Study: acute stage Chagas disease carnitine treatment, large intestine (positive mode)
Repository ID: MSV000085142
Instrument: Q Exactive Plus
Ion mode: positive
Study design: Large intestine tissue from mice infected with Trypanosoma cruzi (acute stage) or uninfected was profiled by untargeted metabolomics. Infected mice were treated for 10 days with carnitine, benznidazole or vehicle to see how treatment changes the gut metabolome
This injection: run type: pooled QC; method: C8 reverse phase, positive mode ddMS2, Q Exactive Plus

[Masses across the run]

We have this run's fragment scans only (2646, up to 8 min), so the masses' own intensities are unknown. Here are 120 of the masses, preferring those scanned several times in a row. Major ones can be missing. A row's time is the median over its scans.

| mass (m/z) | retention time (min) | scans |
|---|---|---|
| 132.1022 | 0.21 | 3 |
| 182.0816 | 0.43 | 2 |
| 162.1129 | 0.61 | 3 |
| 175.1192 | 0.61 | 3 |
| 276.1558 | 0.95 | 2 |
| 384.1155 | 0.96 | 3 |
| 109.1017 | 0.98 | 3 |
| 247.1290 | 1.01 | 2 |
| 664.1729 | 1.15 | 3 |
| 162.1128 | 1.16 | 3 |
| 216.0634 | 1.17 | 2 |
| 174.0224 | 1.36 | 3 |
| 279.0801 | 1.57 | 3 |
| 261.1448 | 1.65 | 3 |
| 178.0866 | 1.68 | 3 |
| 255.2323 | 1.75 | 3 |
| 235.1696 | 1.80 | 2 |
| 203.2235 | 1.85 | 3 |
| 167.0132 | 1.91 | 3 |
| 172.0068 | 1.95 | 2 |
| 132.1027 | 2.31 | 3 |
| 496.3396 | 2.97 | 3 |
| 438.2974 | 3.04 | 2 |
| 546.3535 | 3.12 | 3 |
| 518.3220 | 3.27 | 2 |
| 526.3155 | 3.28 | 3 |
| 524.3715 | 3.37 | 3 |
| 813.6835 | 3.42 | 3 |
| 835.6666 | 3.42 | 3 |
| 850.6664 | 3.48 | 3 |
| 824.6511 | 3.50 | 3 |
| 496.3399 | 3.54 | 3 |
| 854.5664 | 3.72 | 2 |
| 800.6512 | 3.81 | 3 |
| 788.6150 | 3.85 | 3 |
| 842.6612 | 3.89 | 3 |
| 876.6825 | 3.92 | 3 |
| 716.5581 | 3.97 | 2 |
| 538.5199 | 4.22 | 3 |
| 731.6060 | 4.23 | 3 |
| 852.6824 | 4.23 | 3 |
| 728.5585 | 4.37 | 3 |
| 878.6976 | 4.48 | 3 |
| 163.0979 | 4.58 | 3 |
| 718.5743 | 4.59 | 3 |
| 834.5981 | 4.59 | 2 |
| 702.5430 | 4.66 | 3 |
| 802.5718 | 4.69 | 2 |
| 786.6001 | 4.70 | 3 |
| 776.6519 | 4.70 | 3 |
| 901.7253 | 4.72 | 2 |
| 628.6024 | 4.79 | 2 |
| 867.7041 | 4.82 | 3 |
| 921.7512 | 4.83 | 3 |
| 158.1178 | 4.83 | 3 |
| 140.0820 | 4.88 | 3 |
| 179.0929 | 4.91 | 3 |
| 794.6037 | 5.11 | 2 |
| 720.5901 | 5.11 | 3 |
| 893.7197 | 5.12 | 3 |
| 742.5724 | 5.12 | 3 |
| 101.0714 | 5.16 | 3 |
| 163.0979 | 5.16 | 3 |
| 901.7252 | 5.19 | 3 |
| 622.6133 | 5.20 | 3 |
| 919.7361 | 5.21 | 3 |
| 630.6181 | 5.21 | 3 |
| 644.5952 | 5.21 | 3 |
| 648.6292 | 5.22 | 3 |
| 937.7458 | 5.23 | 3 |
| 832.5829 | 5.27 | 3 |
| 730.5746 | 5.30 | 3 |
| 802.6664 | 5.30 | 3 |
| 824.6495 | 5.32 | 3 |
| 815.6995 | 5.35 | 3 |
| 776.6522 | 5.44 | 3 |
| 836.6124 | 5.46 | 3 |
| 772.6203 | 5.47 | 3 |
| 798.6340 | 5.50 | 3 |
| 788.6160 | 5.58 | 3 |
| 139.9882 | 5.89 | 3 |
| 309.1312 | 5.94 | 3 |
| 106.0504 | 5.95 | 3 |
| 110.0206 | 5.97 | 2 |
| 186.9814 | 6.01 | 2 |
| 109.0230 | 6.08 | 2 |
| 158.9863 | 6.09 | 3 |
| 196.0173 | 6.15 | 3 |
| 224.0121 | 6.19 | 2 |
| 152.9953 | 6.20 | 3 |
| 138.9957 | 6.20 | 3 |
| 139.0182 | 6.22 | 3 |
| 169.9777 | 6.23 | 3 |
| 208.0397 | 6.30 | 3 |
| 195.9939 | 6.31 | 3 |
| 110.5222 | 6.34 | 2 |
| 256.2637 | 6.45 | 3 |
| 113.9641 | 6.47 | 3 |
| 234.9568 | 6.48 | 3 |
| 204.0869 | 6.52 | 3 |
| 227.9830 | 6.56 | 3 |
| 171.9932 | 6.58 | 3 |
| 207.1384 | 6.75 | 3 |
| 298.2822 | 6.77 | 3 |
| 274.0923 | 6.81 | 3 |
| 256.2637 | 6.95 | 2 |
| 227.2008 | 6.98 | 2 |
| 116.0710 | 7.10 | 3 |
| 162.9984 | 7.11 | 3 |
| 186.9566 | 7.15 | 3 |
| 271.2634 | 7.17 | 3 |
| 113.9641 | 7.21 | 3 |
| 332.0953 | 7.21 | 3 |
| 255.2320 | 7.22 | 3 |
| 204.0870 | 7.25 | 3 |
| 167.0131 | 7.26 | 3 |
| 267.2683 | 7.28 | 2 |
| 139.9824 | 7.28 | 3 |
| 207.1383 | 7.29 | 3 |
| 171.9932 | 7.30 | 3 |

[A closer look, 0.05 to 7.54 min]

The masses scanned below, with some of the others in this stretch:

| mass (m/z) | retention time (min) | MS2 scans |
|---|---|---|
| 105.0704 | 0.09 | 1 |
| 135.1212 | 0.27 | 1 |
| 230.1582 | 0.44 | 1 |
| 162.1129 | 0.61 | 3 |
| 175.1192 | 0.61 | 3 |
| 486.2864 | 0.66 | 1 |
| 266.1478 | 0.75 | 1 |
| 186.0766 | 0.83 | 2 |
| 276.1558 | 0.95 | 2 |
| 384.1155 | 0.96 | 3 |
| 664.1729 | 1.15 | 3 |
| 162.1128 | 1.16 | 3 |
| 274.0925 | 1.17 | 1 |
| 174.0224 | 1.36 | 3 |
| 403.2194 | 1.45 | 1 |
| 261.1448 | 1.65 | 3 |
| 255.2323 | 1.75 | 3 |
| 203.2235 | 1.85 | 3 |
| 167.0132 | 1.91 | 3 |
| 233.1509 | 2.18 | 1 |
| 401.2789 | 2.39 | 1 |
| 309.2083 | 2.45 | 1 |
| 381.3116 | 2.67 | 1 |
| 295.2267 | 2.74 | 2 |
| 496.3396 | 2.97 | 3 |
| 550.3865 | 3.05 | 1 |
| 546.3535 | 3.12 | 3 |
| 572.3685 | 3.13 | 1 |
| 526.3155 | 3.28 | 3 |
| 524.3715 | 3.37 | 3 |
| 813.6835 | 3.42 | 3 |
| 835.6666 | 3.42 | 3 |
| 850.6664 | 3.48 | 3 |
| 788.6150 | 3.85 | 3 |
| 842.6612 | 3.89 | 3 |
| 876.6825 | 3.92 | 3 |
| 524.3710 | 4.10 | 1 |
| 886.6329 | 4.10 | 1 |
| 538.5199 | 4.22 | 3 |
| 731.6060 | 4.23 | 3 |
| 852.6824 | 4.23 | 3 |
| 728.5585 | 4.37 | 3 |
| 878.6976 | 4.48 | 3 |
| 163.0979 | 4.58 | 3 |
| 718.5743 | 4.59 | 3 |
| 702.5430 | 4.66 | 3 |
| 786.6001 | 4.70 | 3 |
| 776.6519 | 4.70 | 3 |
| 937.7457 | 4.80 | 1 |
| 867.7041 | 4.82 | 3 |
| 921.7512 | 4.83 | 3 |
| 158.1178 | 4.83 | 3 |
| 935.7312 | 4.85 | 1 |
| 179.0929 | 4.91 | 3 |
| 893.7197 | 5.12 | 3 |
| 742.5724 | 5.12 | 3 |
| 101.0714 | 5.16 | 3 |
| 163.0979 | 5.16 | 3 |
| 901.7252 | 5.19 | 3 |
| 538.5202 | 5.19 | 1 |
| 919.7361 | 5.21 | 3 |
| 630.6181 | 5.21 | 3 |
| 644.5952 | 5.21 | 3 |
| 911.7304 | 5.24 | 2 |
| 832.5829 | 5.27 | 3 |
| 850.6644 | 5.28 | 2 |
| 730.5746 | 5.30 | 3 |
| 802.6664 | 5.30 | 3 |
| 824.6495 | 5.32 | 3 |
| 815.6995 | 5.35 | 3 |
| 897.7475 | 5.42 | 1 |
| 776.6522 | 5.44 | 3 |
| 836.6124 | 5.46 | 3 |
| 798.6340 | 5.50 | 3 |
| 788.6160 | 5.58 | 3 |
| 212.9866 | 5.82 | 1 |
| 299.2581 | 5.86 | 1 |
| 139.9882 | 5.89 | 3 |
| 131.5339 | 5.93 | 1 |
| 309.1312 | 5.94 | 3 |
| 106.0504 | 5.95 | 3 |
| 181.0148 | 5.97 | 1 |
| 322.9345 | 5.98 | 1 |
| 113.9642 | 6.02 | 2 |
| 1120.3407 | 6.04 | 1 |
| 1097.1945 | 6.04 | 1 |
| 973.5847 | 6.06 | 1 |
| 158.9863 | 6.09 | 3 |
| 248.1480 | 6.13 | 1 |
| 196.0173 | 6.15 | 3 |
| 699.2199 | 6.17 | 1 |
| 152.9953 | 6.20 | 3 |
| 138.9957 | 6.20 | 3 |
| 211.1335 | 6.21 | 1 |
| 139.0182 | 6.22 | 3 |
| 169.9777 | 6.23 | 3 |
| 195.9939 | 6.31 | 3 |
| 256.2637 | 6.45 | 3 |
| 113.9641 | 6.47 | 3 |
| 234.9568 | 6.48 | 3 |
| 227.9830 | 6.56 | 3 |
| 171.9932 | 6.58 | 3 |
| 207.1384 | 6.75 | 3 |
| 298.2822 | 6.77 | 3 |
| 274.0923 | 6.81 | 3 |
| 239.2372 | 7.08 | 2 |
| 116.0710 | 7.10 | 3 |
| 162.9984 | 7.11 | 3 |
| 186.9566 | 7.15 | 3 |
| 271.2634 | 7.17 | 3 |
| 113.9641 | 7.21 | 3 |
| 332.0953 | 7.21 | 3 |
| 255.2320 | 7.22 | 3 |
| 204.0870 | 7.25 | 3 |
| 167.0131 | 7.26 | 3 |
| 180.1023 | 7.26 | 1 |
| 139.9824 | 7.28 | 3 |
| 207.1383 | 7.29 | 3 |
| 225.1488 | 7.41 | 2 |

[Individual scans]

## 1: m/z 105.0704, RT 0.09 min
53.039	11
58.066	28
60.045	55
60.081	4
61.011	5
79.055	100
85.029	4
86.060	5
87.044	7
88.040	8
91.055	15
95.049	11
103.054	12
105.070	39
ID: Small ions: 103.054 C8H7+, 91.055 C7H7+, 79.055 C6H7+, 53.039 C4H5+.

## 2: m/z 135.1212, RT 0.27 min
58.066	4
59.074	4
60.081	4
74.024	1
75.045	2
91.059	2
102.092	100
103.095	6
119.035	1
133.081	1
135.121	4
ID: Best ion formula, uncertain: C6H16NO2+. What was isolated is the M+1 isotope of that ion. (p = 0.88)

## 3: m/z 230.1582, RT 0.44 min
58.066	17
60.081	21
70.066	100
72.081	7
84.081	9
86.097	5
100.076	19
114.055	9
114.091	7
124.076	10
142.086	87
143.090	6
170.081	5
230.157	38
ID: Composition C11H21N2O3+; not identified further. What was isolated is the M+1 isotope of that ion. (p = 0.95)

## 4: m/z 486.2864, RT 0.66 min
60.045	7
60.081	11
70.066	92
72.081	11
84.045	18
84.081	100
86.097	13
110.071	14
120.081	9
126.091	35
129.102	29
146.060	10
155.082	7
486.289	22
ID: Small ions: 155.082 C7H11N2O2+, 120.081 C8H10N+, 110.071 C5H8N3+, 86.097 C5H12N+, 84.081 C5H10N+, 84.045 C4H6NO+, 72.081 C4H10N+, 70.066 C4H8N+, 60.081 C3H10N+, 60.045 C2H6NO+.

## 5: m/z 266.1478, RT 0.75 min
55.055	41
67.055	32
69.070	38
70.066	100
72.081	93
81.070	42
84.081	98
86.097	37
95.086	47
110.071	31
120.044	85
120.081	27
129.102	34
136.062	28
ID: Best ion formula, uncertain: C11H21N3NaO3+. This ion alone may not settle the call. (p = 0.65).
Annotated peaks: 55.055 = C4H7+; 67.055 = C5H7+; 69.070 = C5H9+; 70.066 = C4H8N+; 72.081 = C4H10N+; 81.070 = C6H9+; 84.081 = C5H10N+; 86.097 = C5H12N+; 95.086 = C7H11+; 110.071 = C5H8N3+; 120.044 = C7H6NO+; 120.081 = C8H10N+; 129.102 = C6H13N2O+

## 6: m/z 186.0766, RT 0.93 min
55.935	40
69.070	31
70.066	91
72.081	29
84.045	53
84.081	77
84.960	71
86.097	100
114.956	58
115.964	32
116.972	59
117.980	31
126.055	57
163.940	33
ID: Ion C8H12NO4+, likely [M+H]+ of C8H11NO4; structure open. (p = 0.72).
Annotated peaks: 69.070 = C5H9+; 70.066 = C4H8N+; 72.081 = C4H10N+; 84.045 = C4H6NO+; 84.081 = C5H10N+; 86.097 = C5H12N+ (loss of C3O4); 126.055 = C6H8NO2+ (loss of C2H4O2)

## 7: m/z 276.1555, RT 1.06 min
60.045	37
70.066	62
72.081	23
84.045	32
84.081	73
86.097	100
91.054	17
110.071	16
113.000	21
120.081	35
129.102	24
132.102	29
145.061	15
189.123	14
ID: Best ion formula, uncertain: C11H22N3O5+. (p = 0.65).
Annotated peaks: 60.045 = C2H6NO+; 70.066 = C4H8N+; 72.081 = C4H10N+; 84.045 = C4H6NO+; 84.081 = C5H10N+; 86.097 = C5H12N+; 91.054 = C7H7+; 110.071 = C5H8N3+; 120.081 = C8H10N+; 129.102 = C6H13N2O+; 132.102 = C6H14NO2+; 145.061 = C5H9N2O3+; 189.123 = C8H17N2O3+ (loss of C3H5NO2)

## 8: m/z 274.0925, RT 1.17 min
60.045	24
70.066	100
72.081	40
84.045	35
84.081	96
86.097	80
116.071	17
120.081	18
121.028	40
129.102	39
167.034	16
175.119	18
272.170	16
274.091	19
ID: Ion C11H16NO7+, likely [M+H-H2O]+ of C11H17NO8; structure open. A better scan would help confirm this. (p = 0.79).
Annotated peaks: 60.045 = C2H6NO+; 70.066 = C4H8N+; 72.081 = C4H10N+; 84.045 = C4H6NO+; 84.081 = C5H10N+; 86.097 = C5H12N+; 116.071 = C5H10NO2+; 120.081 = C8H10N+; 121.028 = C7H5O2+; 167.034 = C8H7O4+; 274.091 = C11H16NO7+ precursor
Chance of each structure: 5-N-Acetyl-2-deoxy-2,3-didehydro-neuraminic acid, CC(=O)NC1C(O)C=C(C(=O)O)OC1C(O)C(O)CO as [M+H-H2O]+, p=0.38; CC1=NC2C(C=C(C(=O)O)OC2C(O)C(O)CO)O1 as [M+H]+, p=0.03; not listed, p=0.59

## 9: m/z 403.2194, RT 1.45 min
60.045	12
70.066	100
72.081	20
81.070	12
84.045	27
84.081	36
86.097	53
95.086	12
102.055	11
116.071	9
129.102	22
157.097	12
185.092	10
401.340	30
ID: Ranked ion formulas (unconfirmed): C17H31N4O7+ 0.09. Small ions: 157.097 C7H13N2O2+, 116.071 C5H10NO2+, 102.055 C4H8NO2+, 95.086 C7H11+, 86.097 C5H12N+, 84.081 C5H10N+, 84.045 C4H6NO+, 81.070 C6H9+, 72.081 C4H10N+, 70.066 C4H8N+, 60.045 C2H6NO+.

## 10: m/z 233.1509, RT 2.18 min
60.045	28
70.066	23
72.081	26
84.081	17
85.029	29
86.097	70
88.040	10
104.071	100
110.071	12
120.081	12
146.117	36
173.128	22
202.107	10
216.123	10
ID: Ion C10H21N2O4+, likely [M+H]+ of C10H20N2O4; structure open. (p = 0.78).
Annotated peaks: 60.045 = C2H6NO+; 70.066 = C4H8N+; 72.081 = C4H10N+; 84.081 = C5H10N+; 85.029 = C4H5O2+; 86.097 = C5H12N+; 88.040 = C3H6NO2+; 104.071 = C4H10NO2+; 120.081 = C8H10N+; 146.117 = C7H16NO2+ (loss of C3H5NO2); 173.128 = C8H17N2O2+ (loss of C2H4O2); 202.107 = C9H16NO4+ (loss of CH5N); 216.123 = C10H18NO4+ (loss of NH3)

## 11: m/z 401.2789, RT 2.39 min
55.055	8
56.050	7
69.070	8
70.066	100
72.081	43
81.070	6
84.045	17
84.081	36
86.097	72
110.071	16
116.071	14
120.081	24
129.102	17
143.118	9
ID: Ranked ion formulas (unconfirmed): C24H37N2O3+ 0.35. Small ions: 120.081 C8H10N+, 116.071 C5H10NO2+, 110.071 C5H8N3+, 86.097 C5H12N+, 84.081 C5H10N+, 84.045 C4H6NO+, 81.070 C6H9+, 72.081 C4H10N+, 70.066 C4H8N+, 69.070 C5H9+, 56.050 C3H6N+, 55.055 C4H7+.

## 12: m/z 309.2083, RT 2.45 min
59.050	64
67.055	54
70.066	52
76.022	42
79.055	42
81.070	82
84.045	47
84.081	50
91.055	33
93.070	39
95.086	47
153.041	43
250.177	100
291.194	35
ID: Small ions: 95.086 C7H11+, 93.070 C7H9+, 91.055 C7H7+, 84.081 C5H10N+, 84.045 C4H6NO+, 81.070 C6H9+, 79.055 C6H7+, 70.066 C4H8N+, 67.055 C5H7+, 59.050 C3H7O+.

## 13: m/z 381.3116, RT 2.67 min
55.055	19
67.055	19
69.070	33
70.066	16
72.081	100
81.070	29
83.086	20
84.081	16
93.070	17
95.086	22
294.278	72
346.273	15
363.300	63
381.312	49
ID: Ion C22H41N2O3+, likely [M+H]+ of C22H40N2O3; structure open. (p = 0.74).
Annotated peaks: 55.055 = C4H7+; 67.055 = C5H7+; 69.070 = C5H9+; 70.066 = C4H8N+; 72.081 = C4H10N+; 81.070 = C6H9+; 83.086 = C6H11+; 84.081 = C5H10N+; 93.070 = C7H9+; 95.086 = C7H11+; 346.273 = C22H36NO2+ (loss of H2O + NH3); 363.300 = C22H39N2O2+ (loss of H2O); 381.312 = C22H41N2O3+ precursor

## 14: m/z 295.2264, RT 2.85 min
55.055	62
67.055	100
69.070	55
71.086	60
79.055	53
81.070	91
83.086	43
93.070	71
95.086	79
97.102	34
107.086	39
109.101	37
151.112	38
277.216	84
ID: Neutral losses: H2O to 277.216. Small ions: 109.101 C8H13+, 107.086 C8H11+, 97.102 C7H13+, 95.086 C7H11+, 93.070 C7H9+, 83.086 C6H11+, 81.070 C6H9+, 79.055 C6H7+, 71.086 C5H11+, 69.070 C5H9+, 67.055 C5H7+, 55.055 C4H7+.

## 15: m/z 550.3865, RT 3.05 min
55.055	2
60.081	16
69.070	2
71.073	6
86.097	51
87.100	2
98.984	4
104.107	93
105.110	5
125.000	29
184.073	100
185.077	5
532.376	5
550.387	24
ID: LPC 20:1, C28H56NO7P, [M+H]+; lysophosphatidylcholine by its class-specific fragments.
Annotated peaks: 60.081 = C3H10N+; 86.097 = C5H12N+; 104.107 = C5H14NO+; 125.000 = C2H6O4P+; 184.073 = C5H15NO4P+; 532.376 = C28H55NO6P+ (loss of H2O); 550.387 = C28H57NO7P+ precursor

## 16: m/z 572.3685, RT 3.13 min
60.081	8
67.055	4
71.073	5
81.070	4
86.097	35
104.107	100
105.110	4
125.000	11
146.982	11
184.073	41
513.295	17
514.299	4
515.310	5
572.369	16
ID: Elutes with scan 15, and the two masses fit one molecule, C28H56NO7P, as [M+H]+ there and [M+Na]+ here. Probably LPC 20:1, C28H56NO7P, as [M+Na]+. This ion alone may not settle the call. (p = 0.84).
Annotated peaks: 60.081 = C3H10N+; 86.097 = C5H12N+; 104.107 = C5H14NO+; 146.982 = C2H5NaO4P+; 513.295 = C25H47NaO7P+ (loss of C3H9N); 515.310 = C25H49NaO7P+ (loss of C3H7N); 572.369 = C28H56NNaO7P+ precursor

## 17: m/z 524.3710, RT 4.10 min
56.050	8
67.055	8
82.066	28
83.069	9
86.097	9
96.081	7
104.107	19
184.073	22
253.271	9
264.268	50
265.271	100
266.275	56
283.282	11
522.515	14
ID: Composition C26H55NO7P+; not identified further. Some main peaks are unassigned, so the spectrum may be mixed.

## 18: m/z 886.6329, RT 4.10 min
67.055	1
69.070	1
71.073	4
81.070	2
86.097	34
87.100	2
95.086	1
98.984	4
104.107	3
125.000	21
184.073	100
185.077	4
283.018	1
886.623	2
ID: Best ion formula, uncertain: C50H90NNaO8P+. (p = 0.67). Class: Glycerophospholipids.
Annotated peaks: 86.097 = C5H12N+; 886.623 = C50H90NNaO8P+ precursor

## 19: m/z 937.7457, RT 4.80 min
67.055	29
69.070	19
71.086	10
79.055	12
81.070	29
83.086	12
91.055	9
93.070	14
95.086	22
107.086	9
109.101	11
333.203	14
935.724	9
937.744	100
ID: Small ions: 109.101 C8H13+, 107.086 C8H11+, 95.086 C7H11+, 93.070 C7H9+, 91.055 C7H7+, 83.086 C6H11+, 81.070 C6H9+, 79.055 C6H7+, 71.086 C5H11+, 69.070 C5H9+, 67.055 C5H7+.

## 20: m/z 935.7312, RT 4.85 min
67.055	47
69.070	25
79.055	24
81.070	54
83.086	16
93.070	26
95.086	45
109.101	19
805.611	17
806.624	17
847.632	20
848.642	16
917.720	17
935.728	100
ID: Neutral losses: H2O to 917.720. Small ions: 109.101 C8H13+, 95.086 C7H11+, 93.070 C7H9+, 83.086 C6H11+, 81.070 C6H9+, 79.055 C6H7+, 69.070 C5H9+, 67.055 C5H7+.

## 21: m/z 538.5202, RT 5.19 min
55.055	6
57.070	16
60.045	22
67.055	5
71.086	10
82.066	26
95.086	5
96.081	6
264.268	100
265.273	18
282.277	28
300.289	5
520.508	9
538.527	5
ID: Probably Cer 34:1;O2, C34H67NO3, as [M+H]+.

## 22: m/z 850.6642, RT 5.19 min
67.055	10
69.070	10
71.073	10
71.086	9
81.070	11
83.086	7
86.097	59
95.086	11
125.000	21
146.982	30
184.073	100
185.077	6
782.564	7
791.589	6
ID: Best ion formula, uncertain: C48H94NNaO7P+. (p = 0.78).
Annotated peaks: 67.055 = C5H7+; 69.070 = C5H9+; 71.086 = C5H11+; 81.070 = C6H9+; 83.086 = C6H11+; 86.097 = C5H12N+; 95.086 = C7H11+; 146.982 = C2H5NaO4P+

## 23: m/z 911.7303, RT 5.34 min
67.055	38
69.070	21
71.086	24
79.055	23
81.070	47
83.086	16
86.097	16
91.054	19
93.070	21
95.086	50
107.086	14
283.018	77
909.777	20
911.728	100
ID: Small ions: 107.086 C8H11+, 95.086 C7H11+, 93.070 C7H9+, 91.054 C7H7+, 86.097 C5H12N+, 83.086 C6H11+, 81.070 C6H9+, 79.055 C6H7+, 71.086 C5H11+, 69.070 C5H9+, 67.055 C5H7+.

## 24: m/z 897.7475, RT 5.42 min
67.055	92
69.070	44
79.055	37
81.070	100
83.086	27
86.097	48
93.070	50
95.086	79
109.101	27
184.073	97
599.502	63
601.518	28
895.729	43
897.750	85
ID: Small ions: 109.101 C8H13+, 95.086 C7H11+, 93.070 C7H9+, 86.097 C5H12N+, 83.086 C6H11+, 81.070 C6H9+, 79.055 C6H7+, 69.070 C5H9+, 67.055 C5H7+.

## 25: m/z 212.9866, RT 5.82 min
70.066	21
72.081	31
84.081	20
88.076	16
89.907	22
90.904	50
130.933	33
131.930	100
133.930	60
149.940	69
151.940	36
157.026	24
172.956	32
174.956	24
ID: Not annotated.

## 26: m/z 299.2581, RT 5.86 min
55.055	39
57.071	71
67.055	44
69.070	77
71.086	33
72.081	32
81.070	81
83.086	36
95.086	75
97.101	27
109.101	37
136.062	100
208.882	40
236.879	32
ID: Small ions: 109.101 C8H13+, 97.101 C7H13+, 95.086 C7H11+, 83.086 C6H11+, 81.070 C6H9+, 72.081 C4H10N+, 71.086 C5H11+, 69.070 C5H9+, 67.055 C5H7+, 57.071 C4H9+, 55.055 C4H7+.

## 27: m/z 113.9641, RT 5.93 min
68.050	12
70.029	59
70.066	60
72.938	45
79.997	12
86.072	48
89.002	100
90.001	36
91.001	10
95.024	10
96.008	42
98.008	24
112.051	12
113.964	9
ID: No annotation.

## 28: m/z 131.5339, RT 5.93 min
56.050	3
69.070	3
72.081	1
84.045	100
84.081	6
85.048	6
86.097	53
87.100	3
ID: Not annotated.

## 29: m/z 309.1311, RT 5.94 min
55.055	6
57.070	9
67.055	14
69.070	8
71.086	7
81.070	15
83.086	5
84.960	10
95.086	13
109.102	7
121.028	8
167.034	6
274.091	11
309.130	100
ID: Best ion formula, uncertain: C11H21N2O8+. This spectrum alone may not be enough to confirm it. (p = 0.58).
Annotated peaks: 55.055 = C4H7+; 57.070 = C4H9+; 67.055 = C5H7+; 69.070 = C5H9+; 71.086 = C5H11+; 81.070 = C6H9+; 83.086 = C6H11+; 95.086 = C7H11+; 109.102 = C8H13+; 121.028 = C7H5O2+; 167.034 = C8H7O4+; 309.130 = C11H21N2O8+ precursor
Chance of each structure for C11H20N2O8 [M+H]+: NC(=O)CCC(NC1OC(CO)C(O)C(O)C1O)C(=O)O, p=0.14; NC(=O)CCC(NC1(CO)OC(CO)C(O)C1O)C(=O)O, p=0.04; not listed, p=0.82

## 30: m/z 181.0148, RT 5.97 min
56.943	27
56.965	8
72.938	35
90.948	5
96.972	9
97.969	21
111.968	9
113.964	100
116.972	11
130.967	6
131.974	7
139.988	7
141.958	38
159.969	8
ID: Likely inorganic or metal-containing ion. (p = 0.80)

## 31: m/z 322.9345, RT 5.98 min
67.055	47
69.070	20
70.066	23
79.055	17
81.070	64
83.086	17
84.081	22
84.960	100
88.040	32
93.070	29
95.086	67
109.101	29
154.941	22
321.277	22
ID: Small ions: 109.101 C8H13+, 95.086 C7H11+, 93.070 C7H9+, 88.040 C3H6NO2+, 84.081 C5H10N+, 83.086 C6H11+, 81.070 C6H9+, 79.055 C6H7+, 70.066 C4H8N+, 69.070 C5H9+, 67.055 C5H7+.

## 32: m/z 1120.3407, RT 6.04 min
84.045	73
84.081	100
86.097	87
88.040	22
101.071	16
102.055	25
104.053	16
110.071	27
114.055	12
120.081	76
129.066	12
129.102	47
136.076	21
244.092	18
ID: Small ions: 129.066 C5H9N2O2+, 120.081 C8H10N+, 114.055 C5H8NO2+, 110.071 C5H8N3+, 102.055 C4H8NO2+, 101.071 C4H9N2O+, 88.040 C3H6NO2+, 86.097 C5H12N+, 84.081 C5H10N+, 84.045 C4H6NO+.

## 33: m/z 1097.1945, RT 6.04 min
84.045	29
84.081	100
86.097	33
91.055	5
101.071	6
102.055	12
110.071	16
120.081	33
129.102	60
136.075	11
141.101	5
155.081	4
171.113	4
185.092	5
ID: Small ions: 120.081 C8H10N+, 110.071 C5H8N3+, 102.055 C4H8NO2+, 101.071 C4H9N2O+, 86.097 C5H12N+, 84.081 C5H10N+, 84.045 C4H6NO+.

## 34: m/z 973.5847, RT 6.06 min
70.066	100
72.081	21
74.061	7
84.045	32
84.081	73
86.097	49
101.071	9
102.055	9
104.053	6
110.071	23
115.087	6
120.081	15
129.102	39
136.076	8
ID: Small ions: 120.081 C8H10N+, 115.087 C5H11N2O+, 110.071 C5H8N3+, 102.055 C4H8NO2+, 101.071 C4H9N2O+, 86.097 C5H12N+, 84.081 C5H10N+, 84.045 C4H6NO+, 74.061 C3H8NO+, 72.081 C4H10N+, 70.066 C4H8N+.

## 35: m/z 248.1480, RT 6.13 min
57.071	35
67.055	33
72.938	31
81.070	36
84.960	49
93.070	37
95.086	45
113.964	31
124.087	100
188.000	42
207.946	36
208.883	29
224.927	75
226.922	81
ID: Small ions: 124.087 C6H10N3+, 95.086 C7H11+, 93.070 C7H9+, 81.070 C6H9+, 67.055 C5H7+, 57.071 C4H9+.

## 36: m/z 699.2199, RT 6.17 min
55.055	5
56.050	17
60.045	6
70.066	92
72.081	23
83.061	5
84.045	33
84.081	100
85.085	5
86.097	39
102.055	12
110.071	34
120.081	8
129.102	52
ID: Ranked ion formulas (unconfirmed): C25H39N4O19+ 0.37. Small ions: 120.081 C8H10N+, 110.071 C5H8N3+, 102.055 C4H8NO2+, 86.097 C5H12N+, 84.081 C5H10N+, 84.045 C4H6NO+, 83.061 C4H7N2+, 72.081 C4H10N+, 70.066 C4H8N+, 60.045 C2H6NO+, 56.050 C3H6N+, 55.055 C4H7+.

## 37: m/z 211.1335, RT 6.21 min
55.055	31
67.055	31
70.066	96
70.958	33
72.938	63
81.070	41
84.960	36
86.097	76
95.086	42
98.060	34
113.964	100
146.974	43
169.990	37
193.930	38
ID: Small ions: 95.086 C7H11+, 86.097 C5H12N+, 81.070 C6H9+, 67.055 C5H7+, 55.055 C4H7+.

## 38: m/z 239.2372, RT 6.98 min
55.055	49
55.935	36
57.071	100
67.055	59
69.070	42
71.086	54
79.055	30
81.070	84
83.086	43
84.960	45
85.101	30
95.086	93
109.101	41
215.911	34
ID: Small ions: 109.101 C8H13+, 95.086 C7H11+, 85.101 C6H13+, 83.086 C6H11+, 81.070 C6H9+, 71.086 C5H11+, 69.070 C5H9+, 67.055 C5H7+, 57.071 C4H9+, 55.055 C4H7+.

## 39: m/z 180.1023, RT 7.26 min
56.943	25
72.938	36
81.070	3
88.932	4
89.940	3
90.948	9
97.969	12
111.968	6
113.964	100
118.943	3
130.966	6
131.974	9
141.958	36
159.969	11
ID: Best ion formula, uncertain: C10H14NO2+. This spectrum alone may not be enough to confirm it. Some main peaks are unassigned, so the spectrum may be mixed.

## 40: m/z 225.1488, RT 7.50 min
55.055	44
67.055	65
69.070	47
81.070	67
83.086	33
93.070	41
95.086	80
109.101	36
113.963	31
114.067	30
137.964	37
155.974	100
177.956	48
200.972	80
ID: Small ions: 109.101 C8H13+, 95.086 C7H11+, 93.070 C7H9+, 83.086 C6H11+, 81.070 C6H9+, 69.070 C5H9+, 67.055 C5H7+, 55.055 C4H7+.

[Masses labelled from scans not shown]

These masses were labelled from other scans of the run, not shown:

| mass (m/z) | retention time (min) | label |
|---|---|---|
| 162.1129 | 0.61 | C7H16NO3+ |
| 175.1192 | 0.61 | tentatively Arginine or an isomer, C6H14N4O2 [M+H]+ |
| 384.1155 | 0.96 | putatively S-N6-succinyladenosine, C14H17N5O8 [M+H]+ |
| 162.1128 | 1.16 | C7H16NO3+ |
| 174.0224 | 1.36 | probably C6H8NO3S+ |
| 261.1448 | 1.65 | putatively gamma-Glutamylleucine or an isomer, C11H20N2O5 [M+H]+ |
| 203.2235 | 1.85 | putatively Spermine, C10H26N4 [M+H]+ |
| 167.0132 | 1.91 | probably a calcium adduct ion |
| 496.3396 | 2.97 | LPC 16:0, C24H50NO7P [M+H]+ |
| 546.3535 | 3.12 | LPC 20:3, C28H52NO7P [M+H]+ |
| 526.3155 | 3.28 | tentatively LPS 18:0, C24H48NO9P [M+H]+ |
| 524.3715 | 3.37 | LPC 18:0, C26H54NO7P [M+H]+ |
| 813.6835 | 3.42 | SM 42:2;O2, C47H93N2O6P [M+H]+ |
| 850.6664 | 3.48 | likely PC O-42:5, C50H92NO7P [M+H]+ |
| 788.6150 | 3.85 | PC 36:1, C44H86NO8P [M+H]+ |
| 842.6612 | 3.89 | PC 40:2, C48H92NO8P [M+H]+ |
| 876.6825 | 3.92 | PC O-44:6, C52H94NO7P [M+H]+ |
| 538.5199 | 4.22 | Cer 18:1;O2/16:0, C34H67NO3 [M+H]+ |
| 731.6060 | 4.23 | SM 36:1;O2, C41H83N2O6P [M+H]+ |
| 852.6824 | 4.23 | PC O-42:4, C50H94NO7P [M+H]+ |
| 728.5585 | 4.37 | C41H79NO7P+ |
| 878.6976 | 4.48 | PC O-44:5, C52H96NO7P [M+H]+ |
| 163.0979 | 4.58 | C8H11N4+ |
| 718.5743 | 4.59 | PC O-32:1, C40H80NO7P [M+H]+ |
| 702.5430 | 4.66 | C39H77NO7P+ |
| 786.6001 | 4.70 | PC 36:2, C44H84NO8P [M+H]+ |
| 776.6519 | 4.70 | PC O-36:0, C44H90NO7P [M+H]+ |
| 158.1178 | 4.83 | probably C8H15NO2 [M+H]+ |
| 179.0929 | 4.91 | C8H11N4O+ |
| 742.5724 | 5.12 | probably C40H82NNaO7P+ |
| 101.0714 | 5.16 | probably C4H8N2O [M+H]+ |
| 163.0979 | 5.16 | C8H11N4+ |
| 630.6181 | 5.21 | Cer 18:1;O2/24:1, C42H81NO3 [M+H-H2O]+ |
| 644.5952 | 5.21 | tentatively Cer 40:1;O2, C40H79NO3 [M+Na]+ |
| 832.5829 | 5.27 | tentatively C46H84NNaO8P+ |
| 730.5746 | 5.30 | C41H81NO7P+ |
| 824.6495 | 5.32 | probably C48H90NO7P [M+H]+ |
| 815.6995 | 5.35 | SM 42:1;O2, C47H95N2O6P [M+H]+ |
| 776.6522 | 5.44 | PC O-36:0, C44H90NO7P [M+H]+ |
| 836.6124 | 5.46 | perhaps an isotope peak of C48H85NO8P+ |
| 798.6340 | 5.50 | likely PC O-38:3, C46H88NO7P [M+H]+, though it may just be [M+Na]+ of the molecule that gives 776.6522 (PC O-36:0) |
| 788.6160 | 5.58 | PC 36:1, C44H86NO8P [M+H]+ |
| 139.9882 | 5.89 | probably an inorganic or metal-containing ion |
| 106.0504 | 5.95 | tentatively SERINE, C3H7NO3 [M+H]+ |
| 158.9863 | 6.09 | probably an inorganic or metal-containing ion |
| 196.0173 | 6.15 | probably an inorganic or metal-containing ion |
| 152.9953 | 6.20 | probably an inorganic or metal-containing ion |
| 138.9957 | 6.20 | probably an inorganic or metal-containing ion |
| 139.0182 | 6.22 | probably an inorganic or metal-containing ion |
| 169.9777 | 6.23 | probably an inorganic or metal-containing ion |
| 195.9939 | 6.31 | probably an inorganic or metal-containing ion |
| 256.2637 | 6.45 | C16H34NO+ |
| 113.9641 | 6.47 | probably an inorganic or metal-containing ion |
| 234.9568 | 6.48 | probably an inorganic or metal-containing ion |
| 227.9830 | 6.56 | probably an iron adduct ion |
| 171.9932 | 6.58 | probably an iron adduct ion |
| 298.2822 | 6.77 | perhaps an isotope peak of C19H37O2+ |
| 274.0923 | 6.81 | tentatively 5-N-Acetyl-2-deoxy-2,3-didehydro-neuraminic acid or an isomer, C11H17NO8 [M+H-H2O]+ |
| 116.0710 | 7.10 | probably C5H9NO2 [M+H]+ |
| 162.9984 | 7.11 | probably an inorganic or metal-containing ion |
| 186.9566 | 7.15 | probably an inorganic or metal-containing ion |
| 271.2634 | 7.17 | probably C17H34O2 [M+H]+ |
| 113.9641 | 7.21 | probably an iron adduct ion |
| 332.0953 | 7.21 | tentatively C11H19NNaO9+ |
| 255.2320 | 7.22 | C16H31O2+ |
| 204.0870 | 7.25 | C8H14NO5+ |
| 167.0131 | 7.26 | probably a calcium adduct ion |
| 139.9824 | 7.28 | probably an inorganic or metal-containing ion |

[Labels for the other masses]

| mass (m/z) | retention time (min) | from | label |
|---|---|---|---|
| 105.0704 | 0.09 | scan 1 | unassigned |
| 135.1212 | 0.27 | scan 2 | perhaps an isotope peak of C6H16NO2+ |
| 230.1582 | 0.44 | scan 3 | perhaps an isotope peak of C11H21N2O3+ |
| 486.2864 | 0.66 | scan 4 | unassigned |
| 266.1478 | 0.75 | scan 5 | tentatively C11H21N3NaO3+ |
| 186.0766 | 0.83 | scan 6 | probably C8H11NO4 [M+H]+ |
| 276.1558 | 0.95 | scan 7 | tentatively C11H22N3O5+ |
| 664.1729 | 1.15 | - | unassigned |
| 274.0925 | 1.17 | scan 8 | probably C11H17NO8 [M+H-H2O]+ |
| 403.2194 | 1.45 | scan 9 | unassigned |
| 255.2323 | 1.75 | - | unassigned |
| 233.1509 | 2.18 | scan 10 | probably C10H20N2O4 [M+H]+ |
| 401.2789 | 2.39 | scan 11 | unassigned |
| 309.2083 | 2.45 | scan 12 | unassigned |
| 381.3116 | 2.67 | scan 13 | probably C22H40N2O3 [M+H]+ |
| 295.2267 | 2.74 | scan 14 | unassigned |
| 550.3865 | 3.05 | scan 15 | LPC 20:1, C28H56NO7P [M+H]+ |
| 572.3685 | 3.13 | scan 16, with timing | probably [M+Na]+ of the molecule that gives 550.3865 (LPC 20:1) |
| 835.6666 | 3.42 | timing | probably [M+Na]+ of the molecule that gives 813.6835 (SM 42:2;O2) |
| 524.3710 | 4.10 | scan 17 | probably C26H55NO7P+ (the spectrum may be mixed) |
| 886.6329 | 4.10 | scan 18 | tentatively C50H90NNaO8P+ |
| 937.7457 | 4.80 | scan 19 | unassigned |
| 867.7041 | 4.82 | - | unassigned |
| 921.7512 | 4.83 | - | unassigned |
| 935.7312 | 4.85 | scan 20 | unassigned |
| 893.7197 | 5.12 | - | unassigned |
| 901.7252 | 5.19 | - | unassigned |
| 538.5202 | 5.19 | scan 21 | likely Cer 34:1;O2, C34H67NO3 [M+H]+ |
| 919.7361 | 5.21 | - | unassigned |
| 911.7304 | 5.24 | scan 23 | unassigned |
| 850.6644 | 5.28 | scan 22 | tentatively C48H94NNaO7P+ |
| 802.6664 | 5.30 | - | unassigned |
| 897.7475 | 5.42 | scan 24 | unassigned |
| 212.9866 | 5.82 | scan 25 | unassigned |
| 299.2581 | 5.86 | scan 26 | unassigned |
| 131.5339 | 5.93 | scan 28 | unassigned |
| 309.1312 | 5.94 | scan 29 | tentatively C11H21N2O8+ |
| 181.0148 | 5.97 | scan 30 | probably an inorganic or metal-containing ion |
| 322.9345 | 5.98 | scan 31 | unassigned |
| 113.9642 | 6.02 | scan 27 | unassigned |
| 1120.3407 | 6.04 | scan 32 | unassigned |
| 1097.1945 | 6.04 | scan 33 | unassigned |
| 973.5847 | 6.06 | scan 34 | unassigned |
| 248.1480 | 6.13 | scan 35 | unassigned |
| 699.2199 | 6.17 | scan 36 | unassigned |
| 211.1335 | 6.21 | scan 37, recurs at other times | unassigned (perhaps background, or a peak's tail) |
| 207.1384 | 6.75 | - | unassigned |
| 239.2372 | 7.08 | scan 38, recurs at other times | unassigned (perhaps background, or a peak's tail) |
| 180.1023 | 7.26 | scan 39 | tentatively C10H14NO2+ (the spectrum may be mixed) |
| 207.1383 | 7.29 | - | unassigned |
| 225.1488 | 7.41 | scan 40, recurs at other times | unassigned (perhaps background, or a peak's tail) |

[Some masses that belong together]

- At 3.05 min, 2 masses probably come from one molecule, LPC 20:1 (C28H56NO7P): 550.3865 [M+H]+ and 572.3685 [M+Na]+.
- At 3.42 min, 2 masses probably come from one molecule, SM 42:2;O2 (C47H93N2O6P): 813.6835 [M+H]+ and 835.6666 [M+Na]+.